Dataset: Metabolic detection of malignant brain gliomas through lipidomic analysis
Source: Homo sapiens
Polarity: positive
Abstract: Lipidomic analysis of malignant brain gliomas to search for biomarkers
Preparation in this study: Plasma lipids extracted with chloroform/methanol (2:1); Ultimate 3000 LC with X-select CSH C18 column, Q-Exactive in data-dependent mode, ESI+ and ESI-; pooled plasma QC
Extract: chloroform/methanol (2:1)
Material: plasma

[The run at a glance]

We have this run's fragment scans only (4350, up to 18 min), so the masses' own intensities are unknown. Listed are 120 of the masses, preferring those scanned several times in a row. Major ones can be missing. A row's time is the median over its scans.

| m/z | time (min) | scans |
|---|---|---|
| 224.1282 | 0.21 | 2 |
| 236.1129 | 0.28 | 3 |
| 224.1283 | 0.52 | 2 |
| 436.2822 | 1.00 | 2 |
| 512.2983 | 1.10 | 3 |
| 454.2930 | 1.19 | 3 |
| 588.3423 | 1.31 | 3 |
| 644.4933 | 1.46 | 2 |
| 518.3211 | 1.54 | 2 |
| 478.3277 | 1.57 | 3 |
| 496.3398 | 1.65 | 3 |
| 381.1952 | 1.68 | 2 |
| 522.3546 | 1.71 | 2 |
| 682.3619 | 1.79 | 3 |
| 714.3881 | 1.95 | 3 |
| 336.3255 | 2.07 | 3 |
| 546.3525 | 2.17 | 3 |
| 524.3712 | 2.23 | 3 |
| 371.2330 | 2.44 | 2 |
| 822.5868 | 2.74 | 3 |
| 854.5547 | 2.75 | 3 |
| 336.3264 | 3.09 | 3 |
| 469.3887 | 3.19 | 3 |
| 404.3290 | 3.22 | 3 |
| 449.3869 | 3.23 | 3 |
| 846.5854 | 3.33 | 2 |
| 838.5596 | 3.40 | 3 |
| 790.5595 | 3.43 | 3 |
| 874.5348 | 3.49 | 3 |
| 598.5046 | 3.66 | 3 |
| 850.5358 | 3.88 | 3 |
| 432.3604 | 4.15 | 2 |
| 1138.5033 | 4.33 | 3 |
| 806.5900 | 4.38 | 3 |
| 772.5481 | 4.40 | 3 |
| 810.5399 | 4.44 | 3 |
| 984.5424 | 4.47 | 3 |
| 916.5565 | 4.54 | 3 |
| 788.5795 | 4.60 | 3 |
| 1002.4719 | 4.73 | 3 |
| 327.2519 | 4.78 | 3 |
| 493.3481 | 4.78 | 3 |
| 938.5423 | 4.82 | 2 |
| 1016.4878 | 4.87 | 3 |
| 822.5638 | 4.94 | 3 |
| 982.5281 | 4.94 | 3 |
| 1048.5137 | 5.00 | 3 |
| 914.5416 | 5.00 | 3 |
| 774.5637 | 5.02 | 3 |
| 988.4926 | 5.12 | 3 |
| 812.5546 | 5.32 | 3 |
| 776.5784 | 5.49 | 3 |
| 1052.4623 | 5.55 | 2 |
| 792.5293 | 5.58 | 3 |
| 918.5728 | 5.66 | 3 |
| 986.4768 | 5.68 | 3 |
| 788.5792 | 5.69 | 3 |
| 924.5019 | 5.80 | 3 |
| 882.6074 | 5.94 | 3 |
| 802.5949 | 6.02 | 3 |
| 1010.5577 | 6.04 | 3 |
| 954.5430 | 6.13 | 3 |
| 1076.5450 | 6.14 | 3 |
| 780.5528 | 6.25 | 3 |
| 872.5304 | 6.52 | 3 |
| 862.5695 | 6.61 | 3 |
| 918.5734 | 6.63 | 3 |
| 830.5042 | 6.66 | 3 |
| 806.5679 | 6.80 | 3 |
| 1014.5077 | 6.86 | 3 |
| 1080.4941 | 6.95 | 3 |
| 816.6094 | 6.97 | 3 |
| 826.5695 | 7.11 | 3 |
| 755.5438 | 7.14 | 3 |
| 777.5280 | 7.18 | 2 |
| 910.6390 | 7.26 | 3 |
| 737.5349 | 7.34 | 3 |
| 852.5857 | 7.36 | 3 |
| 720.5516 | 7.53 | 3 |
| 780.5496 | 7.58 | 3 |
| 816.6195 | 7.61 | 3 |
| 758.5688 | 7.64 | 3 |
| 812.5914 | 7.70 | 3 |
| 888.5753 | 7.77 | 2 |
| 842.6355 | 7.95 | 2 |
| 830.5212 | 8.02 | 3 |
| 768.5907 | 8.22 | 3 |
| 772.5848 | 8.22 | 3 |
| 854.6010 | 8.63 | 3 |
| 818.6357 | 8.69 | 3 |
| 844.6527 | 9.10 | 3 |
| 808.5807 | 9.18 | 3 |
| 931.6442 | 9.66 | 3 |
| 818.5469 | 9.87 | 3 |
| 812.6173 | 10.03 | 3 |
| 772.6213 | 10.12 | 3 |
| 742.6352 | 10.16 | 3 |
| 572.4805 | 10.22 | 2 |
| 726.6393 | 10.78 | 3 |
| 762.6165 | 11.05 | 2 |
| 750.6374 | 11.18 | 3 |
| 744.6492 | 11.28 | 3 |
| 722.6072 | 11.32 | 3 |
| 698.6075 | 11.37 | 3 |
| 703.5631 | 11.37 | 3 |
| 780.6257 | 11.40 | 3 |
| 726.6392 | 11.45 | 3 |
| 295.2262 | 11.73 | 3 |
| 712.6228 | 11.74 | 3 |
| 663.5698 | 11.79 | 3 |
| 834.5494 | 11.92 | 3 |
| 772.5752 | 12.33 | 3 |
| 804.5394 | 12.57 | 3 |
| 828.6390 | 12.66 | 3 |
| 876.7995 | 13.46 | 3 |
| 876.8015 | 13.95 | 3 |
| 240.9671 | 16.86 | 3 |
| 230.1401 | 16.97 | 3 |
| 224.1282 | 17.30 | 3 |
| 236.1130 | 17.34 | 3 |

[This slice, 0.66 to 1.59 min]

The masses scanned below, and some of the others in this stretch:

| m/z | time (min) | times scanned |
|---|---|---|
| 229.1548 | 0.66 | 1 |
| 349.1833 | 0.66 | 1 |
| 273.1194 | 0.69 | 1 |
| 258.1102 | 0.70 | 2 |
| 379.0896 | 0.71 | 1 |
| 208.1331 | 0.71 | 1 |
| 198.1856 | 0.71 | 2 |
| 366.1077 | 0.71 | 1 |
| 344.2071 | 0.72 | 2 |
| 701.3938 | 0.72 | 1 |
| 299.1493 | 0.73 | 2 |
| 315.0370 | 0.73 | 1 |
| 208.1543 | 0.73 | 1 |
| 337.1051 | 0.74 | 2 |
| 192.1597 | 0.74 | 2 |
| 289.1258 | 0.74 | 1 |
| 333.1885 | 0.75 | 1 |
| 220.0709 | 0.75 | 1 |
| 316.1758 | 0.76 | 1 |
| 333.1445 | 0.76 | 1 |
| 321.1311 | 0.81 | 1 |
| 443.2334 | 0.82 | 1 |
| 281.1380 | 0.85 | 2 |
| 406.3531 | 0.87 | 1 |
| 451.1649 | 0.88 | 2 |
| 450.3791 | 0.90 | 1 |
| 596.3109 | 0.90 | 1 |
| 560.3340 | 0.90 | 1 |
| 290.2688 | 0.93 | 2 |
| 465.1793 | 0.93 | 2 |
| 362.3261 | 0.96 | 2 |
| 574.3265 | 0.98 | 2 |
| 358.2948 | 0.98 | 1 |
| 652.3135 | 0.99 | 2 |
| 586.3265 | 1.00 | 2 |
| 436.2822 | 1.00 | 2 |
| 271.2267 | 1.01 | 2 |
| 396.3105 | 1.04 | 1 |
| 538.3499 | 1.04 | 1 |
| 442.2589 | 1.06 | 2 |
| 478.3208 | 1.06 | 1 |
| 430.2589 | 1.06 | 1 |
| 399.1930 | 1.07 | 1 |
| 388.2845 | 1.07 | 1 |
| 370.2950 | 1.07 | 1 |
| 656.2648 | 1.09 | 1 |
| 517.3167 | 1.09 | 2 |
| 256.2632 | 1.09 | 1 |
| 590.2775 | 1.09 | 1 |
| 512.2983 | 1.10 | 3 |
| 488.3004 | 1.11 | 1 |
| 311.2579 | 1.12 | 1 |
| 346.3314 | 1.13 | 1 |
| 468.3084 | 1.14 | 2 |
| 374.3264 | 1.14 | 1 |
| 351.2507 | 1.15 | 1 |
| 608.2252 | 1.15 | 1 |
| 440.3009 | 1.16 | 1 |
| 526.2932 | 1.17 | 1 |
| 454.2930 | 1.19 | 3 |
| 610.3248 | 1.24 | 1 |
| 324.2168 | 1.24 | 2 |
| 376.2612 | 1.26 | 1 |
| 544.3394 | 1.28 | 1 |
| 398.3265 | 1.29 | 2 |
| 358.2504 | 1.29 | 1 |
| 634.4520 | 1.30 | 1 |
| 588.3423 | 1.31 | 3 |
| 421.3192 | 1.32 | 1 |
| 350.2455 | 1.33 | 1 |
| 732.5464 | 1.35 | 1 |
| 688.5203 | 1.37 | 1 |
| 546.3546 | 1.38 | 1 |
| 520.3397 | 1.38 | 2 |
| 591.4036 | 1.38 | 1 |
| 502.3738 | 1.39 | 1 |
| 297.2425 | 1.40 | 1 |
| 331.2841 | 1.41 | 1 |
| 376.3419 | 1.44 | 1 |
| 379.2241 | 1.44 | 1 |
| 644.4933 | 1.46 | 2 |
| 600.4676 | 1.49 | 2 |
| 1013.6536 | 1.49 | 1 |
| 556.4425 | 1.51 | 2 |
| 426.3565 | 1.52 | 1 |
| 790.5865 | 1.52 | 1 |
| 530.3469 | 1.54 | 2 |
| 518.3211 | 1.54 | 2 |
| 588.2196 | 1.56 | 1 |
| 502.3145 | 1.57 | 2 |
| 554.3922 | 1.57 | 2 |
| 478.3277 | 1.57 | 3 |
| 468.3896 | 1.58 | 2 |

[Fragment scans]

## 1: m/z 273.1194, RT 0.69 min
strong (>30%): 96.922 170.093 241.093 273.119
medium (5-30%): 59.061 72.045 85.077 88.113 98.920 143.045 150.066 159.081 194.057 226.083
Losses from the precursor: CH4O to 241.093. Small ions: 143.045 C5H7N2O3+, 88.113 C5H14N+, 85.077 C4H9N2+, 72.045 C3H6NO+, 59.061 C2H7N2+.

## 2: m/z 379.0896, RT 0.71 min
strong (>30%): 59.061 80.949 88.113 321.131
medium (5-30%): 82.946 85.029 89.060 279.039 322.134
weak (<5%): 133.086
Reads as metal adduct ion.

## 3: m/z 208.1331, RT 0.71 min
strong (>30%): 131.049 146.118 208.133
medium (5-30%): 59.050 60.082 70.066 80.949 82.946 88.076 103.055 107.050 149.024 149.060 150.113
Tentative composition C12H18NO2+. Another ion of the same compound would help confirm this.
Fragment ions:
- 59.050: C3H7O+
- 60.082: C3H10N+
- 70.066: C4H8N+
- 88.076: C4H10NO+
- 103.055: C8H7+
- 107.050: C7H7O+
- 131.049: C9H7O+
- 149.060: C9H9O2+ (C3H9N lost)
- 208.133: C12H18NO2+ (precursor)

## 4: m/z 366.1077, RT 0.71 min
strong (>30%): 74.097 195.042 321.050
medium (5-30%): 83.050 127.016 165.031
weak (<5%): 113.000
Losses from the precursor: C2H7N to 321.050. Small ions: 74.097 C4H12N+. Candidate ion formulas, none certain: C19H16N3O5+, score 0.36.

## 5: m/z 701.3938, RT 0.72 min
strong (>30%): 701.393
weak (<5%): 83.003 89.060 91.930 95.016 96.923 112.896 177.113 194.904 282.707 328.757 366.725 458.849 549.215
Tentative composition C30H62NaO16+. Another ion of the same compound would help confirm this.

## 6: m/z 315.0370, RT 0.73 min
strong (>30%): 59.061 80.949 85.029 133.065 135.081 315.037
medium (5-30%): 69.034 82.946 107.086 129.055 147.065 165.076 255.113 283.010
Tentative composition C7H18NaO8P2+. This scan alone may not settle the call. Some main peaks are unassigned, so the spectrum may be mixed.

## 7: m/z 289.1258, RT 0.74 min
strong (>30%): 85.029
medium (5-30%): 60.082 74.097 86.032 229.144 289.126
Small ions: 85.029 C4H5O2+, 74.097 C4H12N+, 60.082 C3H10N+. Commonly read as 85.029 (the acylcarnitine marker), though other structures fit.

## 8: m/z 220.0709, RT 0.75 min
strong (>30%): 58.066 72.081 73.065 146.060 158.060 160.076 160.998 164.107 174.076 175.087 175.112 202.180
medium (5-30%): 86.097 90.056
Tentative composition C6H16NNaO4P+. Another ion of the same compound would help confirm this.

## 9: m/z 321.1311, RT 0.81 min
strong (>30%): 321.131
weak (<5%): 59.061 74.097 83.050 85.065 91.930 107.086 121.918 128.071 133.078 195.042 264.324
Small ions: 107.086 C8H11+, 74.097 C4H12N+, 59.061 C2H7N2+.

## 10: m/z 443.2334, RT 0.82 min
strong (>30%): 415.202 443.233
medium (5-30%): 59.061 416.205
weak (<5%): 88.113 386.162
Tentative composition C28H31N2O3+.
Fragment ions:
- 59.061: C2H7N2+
- 88.113: C5H14N+
- 415.202: C26H27N2O3+ (C2H4 lost)
- 443.233: C28H31N2O3+ (precursor)

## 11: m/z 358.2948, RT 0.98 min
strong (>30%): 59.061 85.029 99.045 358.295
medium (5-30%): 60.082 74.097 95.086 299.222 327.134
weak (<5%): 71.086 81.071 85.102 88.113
Level 3: CAR 13:0 | C20H39NO4 | [M+H]+.
Fragment ions:
- 60.082: C3H10N+
- 71.086: C5H11+
- 74.097: C4H12N+
- 81.071: C6H9+
- 85.029: C4H5O2+
- 85.102: C6H13+
- 88.113: C5H14N+
- 95.086: C7H11+
- 99.045: C5H7O2+
- 299.222: C17H31O4+ (C3H9N lost)
- 358.295: C20H40NO4+ (precursor)

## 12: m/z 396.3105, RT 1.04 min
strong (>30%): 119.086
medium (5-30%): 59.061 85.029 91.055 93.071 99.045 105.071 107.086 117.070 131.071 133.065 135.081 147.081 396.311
Tentative composition C23H42NO4+.
Fragment ions:
- 85.029: C4H5O2+
- 91.055: C7H7+
- 93.071: C7H9+
- 99.045: C5H7O2+
- 105.071: C8H9+
- 107.086: C8H11+
- 117.070: C9H9+
- 119.086: C9H11+
- 131.071: C6H11O3+
- 133.065: C9H9O+
- 135.081: C9H11O+
- 147.081: C10H11O+
- 396.311: C23H42NO4+ (precursor)

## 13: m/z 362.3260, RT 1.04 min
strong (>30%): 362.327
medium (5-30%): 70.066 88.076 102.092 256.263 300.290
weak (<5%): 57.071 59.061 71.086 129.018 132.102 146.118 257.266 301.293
Tentatively CCCCCCCCCCCCN(CCOCCO)CCOCCO or a related isomer (C20H43NO4, [M+H]+). Likely class: Organonitrogen compounds.
Fragment ions:
- 57.071: C4H9+
- 70.066: C4H8N+
- 71.086: C5H11+
- 88.076: C4H10NO+
- 102.092: C5H12NO+
- 132.102: C6H14NO2+
- 146.118: C7H16NO2+
- 256.263: C16H34NO+
- 300.290: C18H38NO2+ (C2H6O2 lost)
- 362.327: C20H44NO4+ (precursor)

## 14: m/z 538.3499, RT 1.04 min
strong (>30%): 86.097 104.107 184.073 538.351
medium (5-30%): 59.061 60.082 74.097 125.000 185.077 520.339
Probably LPC 18:1;O, C26H52NO8P, as [M+H]+.
Fragment ions:
- 60.082: C3H10N+
- 74.097: C4H12N+
- 86.097: C5H12N+
- 104.107: C5H14NO+
- 125.000: C2H6O4P+
- 520.339: C26H51NO7P+ (H2O lost)
- 538.351: C26H53NO8P+ (precursor)

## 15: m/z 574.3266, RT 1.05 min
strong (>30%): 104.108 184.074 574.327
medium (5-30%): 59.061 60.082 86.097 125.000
Tentative composition C26H54ClNO8P+. This scan alone may not settle the call.
Fragment ions:
- 60.082: C3H10N+
- 86.097: C5H12N+
- 104.108: C5H14NO+
- 574.327: C26H54ClNO8P+ (precursor)
Candidates for C26H54ClNO8P [M]+, with the chance of each:
- CCCCCCCCC(O)C(Cl)CCCCCCCC(=O)OC(CO)CO[P+]([O-])(O)OCC[N+](C)(C)C (0.12)
- other (0.88)

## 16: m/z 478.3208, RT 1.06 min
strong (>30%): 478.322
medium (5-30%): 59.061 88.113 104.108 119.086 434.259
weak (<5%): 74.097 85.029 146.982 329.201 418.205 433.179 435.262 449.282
C33H40N3+; most likely C33H39N3 as [M+H]+. No structure assigned. Likely class: Benzene and substituted derivatives.
Fragment ions:
- 59.061: C2H7N2+
- 74.097: C4H12N+
- 88.113: C5H14N+
- 119.086: C9H11+
- 329.201: C23H25N2+
- 434.259: C30H32N3+ (C3H8 lost)
- 478.322: C33H40N3+ (precursor)
Candidates, with the chance of each:
- CCN=C1C=CC(=C(c2ccc(N(CC)CC)cc2)c2ccc(N(CC)CC)cc2)c2ccccc21 as [M+H]+ (0.49)
- cascade blue, CCNc1cc(C(=C2C=CC(=[N+](CC)CC)C=C2)c2ccc(N(CC)CC)cc2)cc2ccccc12 as [M]+ (0.11)
- other (0.40)

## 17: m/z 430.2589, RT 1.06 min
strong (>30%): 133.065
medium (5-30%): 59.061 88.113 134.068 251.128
Small ions: 88.113 C5H14N+, 59.061 C2H7N2+.

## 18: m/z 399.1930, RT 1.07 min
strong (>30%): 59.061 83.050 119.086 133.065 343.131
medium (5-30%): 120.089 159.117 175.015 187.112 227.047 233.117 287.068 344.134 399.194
Losses from the precursor: C4H8 to 343.131. Small ions: 119.086 C9H11+, 59.061 C2H7N2+. Candidate ion formulas, none certain: C22H27N2O5+, score 0.15.

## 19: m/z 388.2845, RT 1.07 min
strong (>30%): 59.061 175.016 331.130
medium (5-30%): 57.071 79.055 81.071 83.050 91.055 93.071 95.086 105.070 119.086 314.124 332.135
Tentative composition C24H38NO3+. This spectrum alone may not be enough to confirm it. Some main peaks are unassigned, so the spectrum may be mixed.

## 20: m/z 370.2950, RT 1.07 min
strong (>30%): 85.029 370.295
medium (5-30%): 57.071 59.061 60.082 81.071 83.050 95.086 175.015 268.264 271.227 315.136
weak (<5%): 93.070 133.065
[M+H]+ of CAR 14:1, C21H39NO4 (rule-based lipid annotation).
Fragment ions:
- 57.071: C4H9+
- 60.082: C3H10N+
- 81.071: C6H9+
- 83.050: C5H7O+
- 85.029: C4H5O2+
- 93.070: C7H9+
- 95.086: C7H11+
- 133.065: C9H9O+
- 268.264: C17H34NO+
- 271.227: C16H31O3+ (C5H9NO lost)
- 370.295: C21H40NO4+ (precursor)

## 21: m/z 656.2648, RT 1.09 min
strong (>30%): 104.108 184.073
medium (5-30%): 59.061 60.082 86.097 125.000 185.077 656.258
Small ions: 104.108 C5H14NO+, 86.097 C5H12N+, 60.082 C3H10N+, 59.061 C2H7N2+. Commonly read as 104.108 (choline), though other structures fit.

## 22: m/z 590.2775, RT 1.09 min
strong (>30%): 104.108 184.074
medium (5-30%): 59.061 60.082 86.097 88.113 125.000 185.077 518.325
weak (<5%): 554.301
Candidate ion formulas, none certain: C32H45KN3O3S+, score 0.56. Top candidate: [M+K]+ of C32H45N3O3S. Under C32H45KN3O3S+: assigned product ions: 125.000 C4H6KO2+, 104.108 C5H14NO+, 88.113 C5H14N+, 86.097 C5H12N+, 60.082 C3H10N+, 59.061 C2H7N2+.

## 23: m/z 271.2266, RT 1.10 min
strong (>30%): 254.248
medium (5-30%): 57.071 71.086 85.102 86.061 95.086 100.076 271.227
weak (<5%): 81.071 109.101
The ion is C16H31O3+. Some main peaks are unassigned, so the spectrum may be mixed.

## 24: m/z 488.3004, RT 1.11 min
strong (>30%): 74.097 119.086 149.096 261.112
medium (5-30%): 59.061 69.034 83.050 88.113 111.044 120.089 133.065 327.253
Small ions: 119.086 C9H11+, 88.113 C5H14N+, 74.097 C4H12N+, 59.061 C2H7N2+.

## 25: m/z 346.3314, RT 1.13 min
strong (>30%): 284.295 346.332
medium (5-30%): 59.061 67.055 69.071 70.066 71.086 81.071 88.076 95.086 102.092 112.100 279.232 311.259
Tentative composition C20H44NO3+.
Fragment ions:
- 67.055: C5H7+
- 69.071: C5H9+
- 71.086: C5H11+
- 81.071: C6H9+
- 95.086: C7H11+
- 284.295: C18H38NO+ (C2H6O2 lost)
- 346.332: C20H44NO3+ (precursor)

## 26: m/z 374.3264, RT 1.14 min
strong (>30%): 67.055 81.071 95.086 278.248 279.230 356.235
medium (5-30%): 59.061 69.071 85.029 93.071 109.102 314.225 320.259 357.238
Small ions: 109.102 C8H13+, 95.086 C7H11+, 93.071 C7H9+, 85.029 C4H5O2+, 81.071 C6H9+, 69.071 C5H9+, 67.055 C5H7+, 59.061 C2H7N2+.

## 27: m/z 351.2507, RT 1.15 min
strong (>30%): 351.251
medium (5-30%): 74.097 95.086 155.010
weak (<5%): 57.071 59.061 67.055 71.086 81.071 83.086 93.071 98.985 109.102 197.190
Tentative composition C19H36NaO4+.

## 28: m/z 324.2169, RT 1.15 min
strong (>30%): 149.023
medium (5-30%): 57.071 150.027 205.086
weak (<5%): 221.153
Tentatively 2-O-(3-methylbutyl) 1-O-pentyl benzene-1,2-dicarboxylate, CCCCCOC(=O)c1ccccc1C(=O)OCCC(C)C or a related isomer (C18H26O4, [M+NH4]+). Likely class: Benzene and substituted derivatives.
Fragment ions:
- 57.071: C4H9+
- 149.023: C8H5O3+
- 221.153: C14H21O2+

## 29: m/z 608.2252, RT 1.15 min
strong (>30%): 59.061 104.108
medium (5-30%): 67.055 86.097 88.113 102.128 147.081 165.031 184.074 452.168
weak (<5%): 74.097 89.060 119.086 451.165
Small ions: 104.108 C5H14NO+, 102.128 C6H16N+, 88.113 C5H14N+, 86.097 C5H12N+, 67.055 C5H7+, 59.061 C2H7N2+. Commonly read as 104.108 (choline), though other structures fit.

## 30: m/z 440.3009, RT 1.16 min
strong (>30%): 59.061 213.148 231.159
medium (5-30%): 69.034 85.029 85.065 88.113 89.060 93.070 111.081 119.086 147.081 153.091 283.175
Tentative composition C24H42NO6+. This spectrum alone may not be enough to confirm it.
Fragment ions:
- 69.034: C4H5O+
- 85.029: C4H5O2+
- 85.065: C5H9O+
- 93.070: C7H9+
- 111.081: C7H11O+
- 119.086: C9H11+
- 147.081: C10H11O+
- 153.091: C9H13O2+
- 213.148: C12H21O3+
- 231.159: C12H23O4+

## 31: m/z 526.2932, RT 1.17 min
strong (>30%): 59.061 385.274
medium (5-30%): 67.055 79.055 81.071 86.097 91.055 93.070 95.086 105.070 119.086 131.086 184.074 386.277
The ion is C27H45NO7P+.
Fragment ions:
- 67.055: C5H7+
- 79.055: C6H7+
- 81.071: C6H9+
- 86.097: C5H12N+
- 91.055: C7H7+
- 93.070: C7H9+
- 95.086: C7H11+
- 105.070: C8H9+
- 119.086: C9H11+
- 131.086: C10H11+

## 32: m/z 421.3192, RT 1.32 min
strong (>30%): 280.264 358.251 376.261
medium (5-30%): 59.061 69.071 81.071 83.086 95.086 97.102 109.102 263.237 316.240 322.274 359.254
Losses from the precursor: C2H7N to 376.261. Small ions: 109.102 C8H13+, 97.102 C7H13+, 95.086 C7H11+, 83.086 C6H11+, 81.071 C6H9+, 69.071 C5H9+, 59.061 C2H7N2+.

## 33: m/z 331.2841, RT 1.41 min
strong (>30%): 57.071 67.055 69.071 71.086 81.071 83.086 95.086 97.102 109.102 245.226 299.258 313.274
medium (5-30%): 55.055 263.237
C19H39O4+; most likely C19H38O4 as [M+H]+. No structure assigned. Likely class: Fatty Acyls.
Fragment ions:
- 55.055: C4H7+
- 57.071: C4H9+
- 67.055: C5H7+
- 69.071: C5H9+
- 71.086: C5H11+
- 81.071: C6H9+
- 83.086: C6H11+
- 95.086: C7H11+
- 97.102: C7H13+
- 109.102: C8H13+
- 245.226: C18H29+
- 263.237: C18H31O+
- 299.258: C18H35O3+ (CH4O lost)
- 313.274: C19H37O3+ (H2O lost)
Candidates for C19H38O4 [M+H]+, with the chance of each:
- methyl 9,18-dihydroxyoctadecanoate, COC(=O)CCCCCCCC(O)CCCCCCCCCO (0.18)
- methyl 10,18-dihydroxyoctadecanoate, COC(=O)CCCCCCCCC(O)CCCCCCCCO (0.16)
- methyl 9,10-dihydroxyoctadecanoate, CCCCCCCCC(O)C(O)CCCCCCCC(=O)OC (0.04)
- other (0.62)

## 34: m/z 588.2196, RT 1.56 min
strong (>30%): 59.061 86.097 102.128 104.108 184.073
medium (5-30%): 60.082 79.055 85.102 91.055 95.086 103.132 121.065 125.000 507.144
Small ions: 104.108 C5H14NO+, 102.128 C6H16N+, 95.086 C7H11+, 91.055 C7H7+, 86.097 C5H12N+, 85.102 C6H13+, 79.055 C6H7+, 60.082 C3H10N+, 59.061 C2H7N2+. Commonly read as 104.108 (choline), though other structures fit.

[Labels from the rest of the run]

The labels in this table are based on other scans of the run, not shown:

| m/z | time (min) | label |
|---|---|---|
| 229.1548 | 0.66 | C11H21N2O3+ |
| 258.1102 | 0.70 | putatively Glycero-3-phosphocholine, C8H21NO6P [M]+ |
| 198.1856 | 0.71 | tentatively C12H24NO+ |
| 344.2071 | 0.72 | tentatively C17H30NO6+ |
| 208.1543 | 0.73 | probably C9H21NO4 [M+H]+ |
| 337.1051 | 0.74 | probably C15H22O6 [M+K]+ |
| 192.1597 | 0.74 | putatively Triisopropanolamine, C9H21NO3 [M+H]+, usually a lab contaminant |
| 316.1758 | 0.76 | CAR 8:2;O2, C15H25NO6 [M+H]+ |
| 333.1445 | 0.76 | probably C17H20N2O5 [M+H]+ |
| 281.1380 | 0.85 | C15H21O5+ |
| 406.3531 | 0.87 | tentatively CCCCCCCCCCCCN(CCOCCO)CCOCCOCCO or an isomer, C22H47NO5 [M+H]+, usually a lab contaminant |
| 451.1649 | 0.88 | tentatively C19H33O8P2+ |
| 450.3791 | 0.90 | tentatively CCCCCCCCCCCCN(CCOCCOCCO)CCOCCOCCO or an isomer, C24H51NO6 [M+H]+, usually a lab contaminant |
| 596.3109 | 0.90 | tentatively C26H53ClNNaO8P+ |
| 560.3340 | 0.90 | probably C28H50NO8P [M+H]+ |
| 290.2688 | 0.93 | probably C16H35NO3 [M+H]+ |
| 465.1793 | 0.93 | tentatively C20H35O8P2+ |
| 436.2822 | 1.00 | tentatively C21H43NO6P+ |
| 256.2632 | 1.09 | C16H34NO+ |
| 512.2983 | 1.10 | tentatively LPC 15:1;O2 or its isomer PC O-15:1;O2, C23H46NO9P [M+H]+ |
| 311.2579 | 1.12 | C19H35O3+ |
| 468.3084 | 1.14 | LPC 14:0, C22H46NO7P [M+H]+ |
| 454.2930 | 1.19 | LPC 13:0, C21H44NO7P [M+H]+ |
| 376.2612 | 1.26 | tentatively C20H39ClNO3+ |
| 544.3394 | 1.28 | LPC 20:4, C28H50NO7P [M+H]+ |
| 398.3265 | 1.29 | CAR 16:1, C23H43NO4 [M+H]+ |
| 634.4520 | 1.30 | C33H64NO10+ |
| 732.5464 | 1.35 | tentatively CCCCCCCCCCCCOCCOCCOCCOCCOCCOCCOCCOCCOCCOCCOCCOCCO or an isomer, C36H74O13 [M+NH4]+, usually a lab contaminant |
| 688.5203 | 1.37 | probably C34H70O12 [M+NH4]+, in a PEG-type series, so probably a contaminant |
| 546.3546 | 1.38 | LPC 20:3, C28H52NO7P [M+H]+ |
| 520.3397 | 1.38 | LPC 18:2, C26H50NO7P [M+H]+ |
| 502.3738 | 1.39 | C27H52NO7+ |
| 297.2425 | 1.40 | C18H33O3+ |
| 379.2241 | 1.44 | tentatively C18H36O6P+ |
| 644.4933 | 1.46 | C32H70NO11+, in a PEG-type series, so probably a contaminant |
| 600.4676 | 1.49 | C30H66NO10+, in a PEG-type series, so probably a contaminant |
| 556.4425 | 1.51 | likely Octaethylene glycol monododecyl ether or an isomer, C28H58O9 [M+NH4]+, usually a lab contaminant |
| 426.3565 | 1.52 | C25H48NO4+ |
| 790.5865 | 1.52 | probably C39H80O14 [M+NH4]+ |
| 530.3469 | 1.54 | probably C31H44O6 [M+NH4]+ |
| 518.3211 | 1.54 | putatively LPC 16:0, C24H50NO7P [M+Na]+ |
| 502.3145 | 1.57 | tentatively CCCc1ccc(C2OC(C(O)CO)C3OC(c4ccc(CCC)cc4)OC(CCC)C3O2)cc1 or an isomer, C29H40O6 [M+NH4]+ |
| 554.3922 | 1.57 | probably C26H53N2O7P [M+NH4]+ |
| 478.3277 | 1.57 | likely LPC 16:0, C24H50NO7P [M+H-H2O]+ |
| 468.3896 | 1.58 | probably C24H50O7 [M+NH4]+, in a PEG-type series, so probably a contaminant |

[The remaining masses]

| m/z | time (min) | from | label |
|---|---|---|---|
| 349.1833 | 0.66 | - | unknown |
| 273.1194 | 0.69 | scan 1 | unknown |
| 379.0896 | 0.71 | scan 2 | probably a metal adduct ion |
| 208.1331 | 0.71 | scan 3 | tentatively C12H18NO2+ |
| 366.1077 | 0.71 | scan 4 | unknown |
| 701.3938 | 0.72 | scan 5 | tentatively C30H62NaO16+ |
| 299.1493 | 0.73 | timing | probably [M+H-NH3]+ of the molecule that gives 316.1758 (CAR 8:2;O2) |
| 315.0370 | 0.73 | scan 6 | tentatively C7H18NaO8P2+ (the spectrum may be mixed) |
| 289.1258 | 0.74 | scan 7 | unknown |
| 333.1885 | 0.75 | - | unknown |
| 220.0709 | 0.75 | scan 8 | tentatively C6H16NNaO4P+ |
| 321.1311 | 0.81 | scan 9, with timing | probably [M+Na]+ of the molecule that gives 337.1051 (C15H22O6) |
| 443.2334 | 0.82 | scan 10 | tentatively C28H31N2O3+ |
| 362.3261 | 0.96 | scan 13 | tentatively CCCCCCCCCCCCN(CCOCCO)CCOCCO or an isomer, C20H43NO4 [M+H]+, usually a lab contaminant |
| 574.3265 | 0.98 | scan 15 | tentatively C26H54ClNO8P+ |
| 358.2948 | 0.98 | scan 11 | CAR 13:0, C20H39NO4 [M+H]+ |
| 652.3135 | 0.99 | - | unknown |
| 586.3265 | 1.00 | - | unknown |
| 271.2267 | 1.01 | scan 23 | probably C16H31O3+ (the spectrum may be mixed) |
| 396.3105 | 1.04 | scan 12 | tentatively C23H42NO4+ |
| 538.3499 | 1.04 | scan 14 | likely LPC 18:1;O, C26H52NO8P [M+H]+ |
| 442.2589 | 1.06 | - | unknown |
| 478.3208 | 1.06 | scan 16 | probably C33H39N3 [M+H]+ |
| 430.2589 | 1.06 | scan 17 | unknown |
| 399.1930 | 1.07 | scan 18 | unknown |
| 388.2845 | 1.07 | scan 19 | tentatively C24H38NO3+ (the spectrum may be mixed) |
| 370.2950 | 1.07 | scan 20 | CAR 14:1, C21H39NO4 [M+H]+ |
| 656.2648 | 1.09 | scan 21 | unknown |
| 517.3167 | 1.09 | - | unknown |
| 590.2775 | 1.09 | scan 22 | unknown |
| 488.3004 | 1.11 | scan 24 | unknown |
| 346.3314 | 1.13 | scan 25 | tentatively C20H44NO3+ |
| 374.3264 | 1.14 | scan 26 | unknown |
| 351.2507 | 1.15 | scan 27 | tentatively C19H36NaO4+ |
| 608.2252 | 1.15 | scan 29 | unknown |
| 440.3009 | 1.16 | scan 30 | tentatively C24H42NO6+ |
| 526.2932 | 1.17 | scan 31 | C27H45NO7P+ |
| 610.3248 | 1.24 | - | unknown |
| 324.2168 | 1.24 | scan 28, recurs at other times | tentatively 2-O-(3-methylbutyl) 1-O-pentyl benzene-1,2-dicarboxylate or an isomer, C18H26O4 [M+NH4]+, usually a lab contaminant (perhaps background, or a peak's tail) |
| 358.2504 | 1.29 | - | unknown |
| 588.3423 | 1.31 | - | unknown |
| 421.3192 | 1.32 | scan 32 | unknown |
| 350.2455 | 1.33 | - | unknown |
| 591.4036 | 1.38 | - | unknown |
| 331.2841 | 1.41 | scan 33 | probably C19H38O4 [M+H]+ |
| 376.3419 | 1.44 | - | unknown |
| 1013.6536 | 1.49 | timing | probably [2M+Na]+ of the molecule that gives 518.3211 (putatively LPC 16:0) |
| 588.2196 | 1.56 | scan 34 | unknown |

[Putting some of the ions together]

- At 0.74 min, 2 masses probably come from one molecule, C15H22O6: 337.1051 [M+K]+ and 321.1311 [M+Na]+.
- At 0.76 min, 2 masses probably come from one molecule, CAR 8:2;O2 (C15H25NO6): 316.1758 [M+H]+ and 299.1493 [M+H-NH3]+.
- At 1.54 min, 2 masses probably come from one molecule, putatively LPC 16:0 (C24H50NO7P): 518.3211 [M+Na]+ and 1013.6536 [2M+Na]+.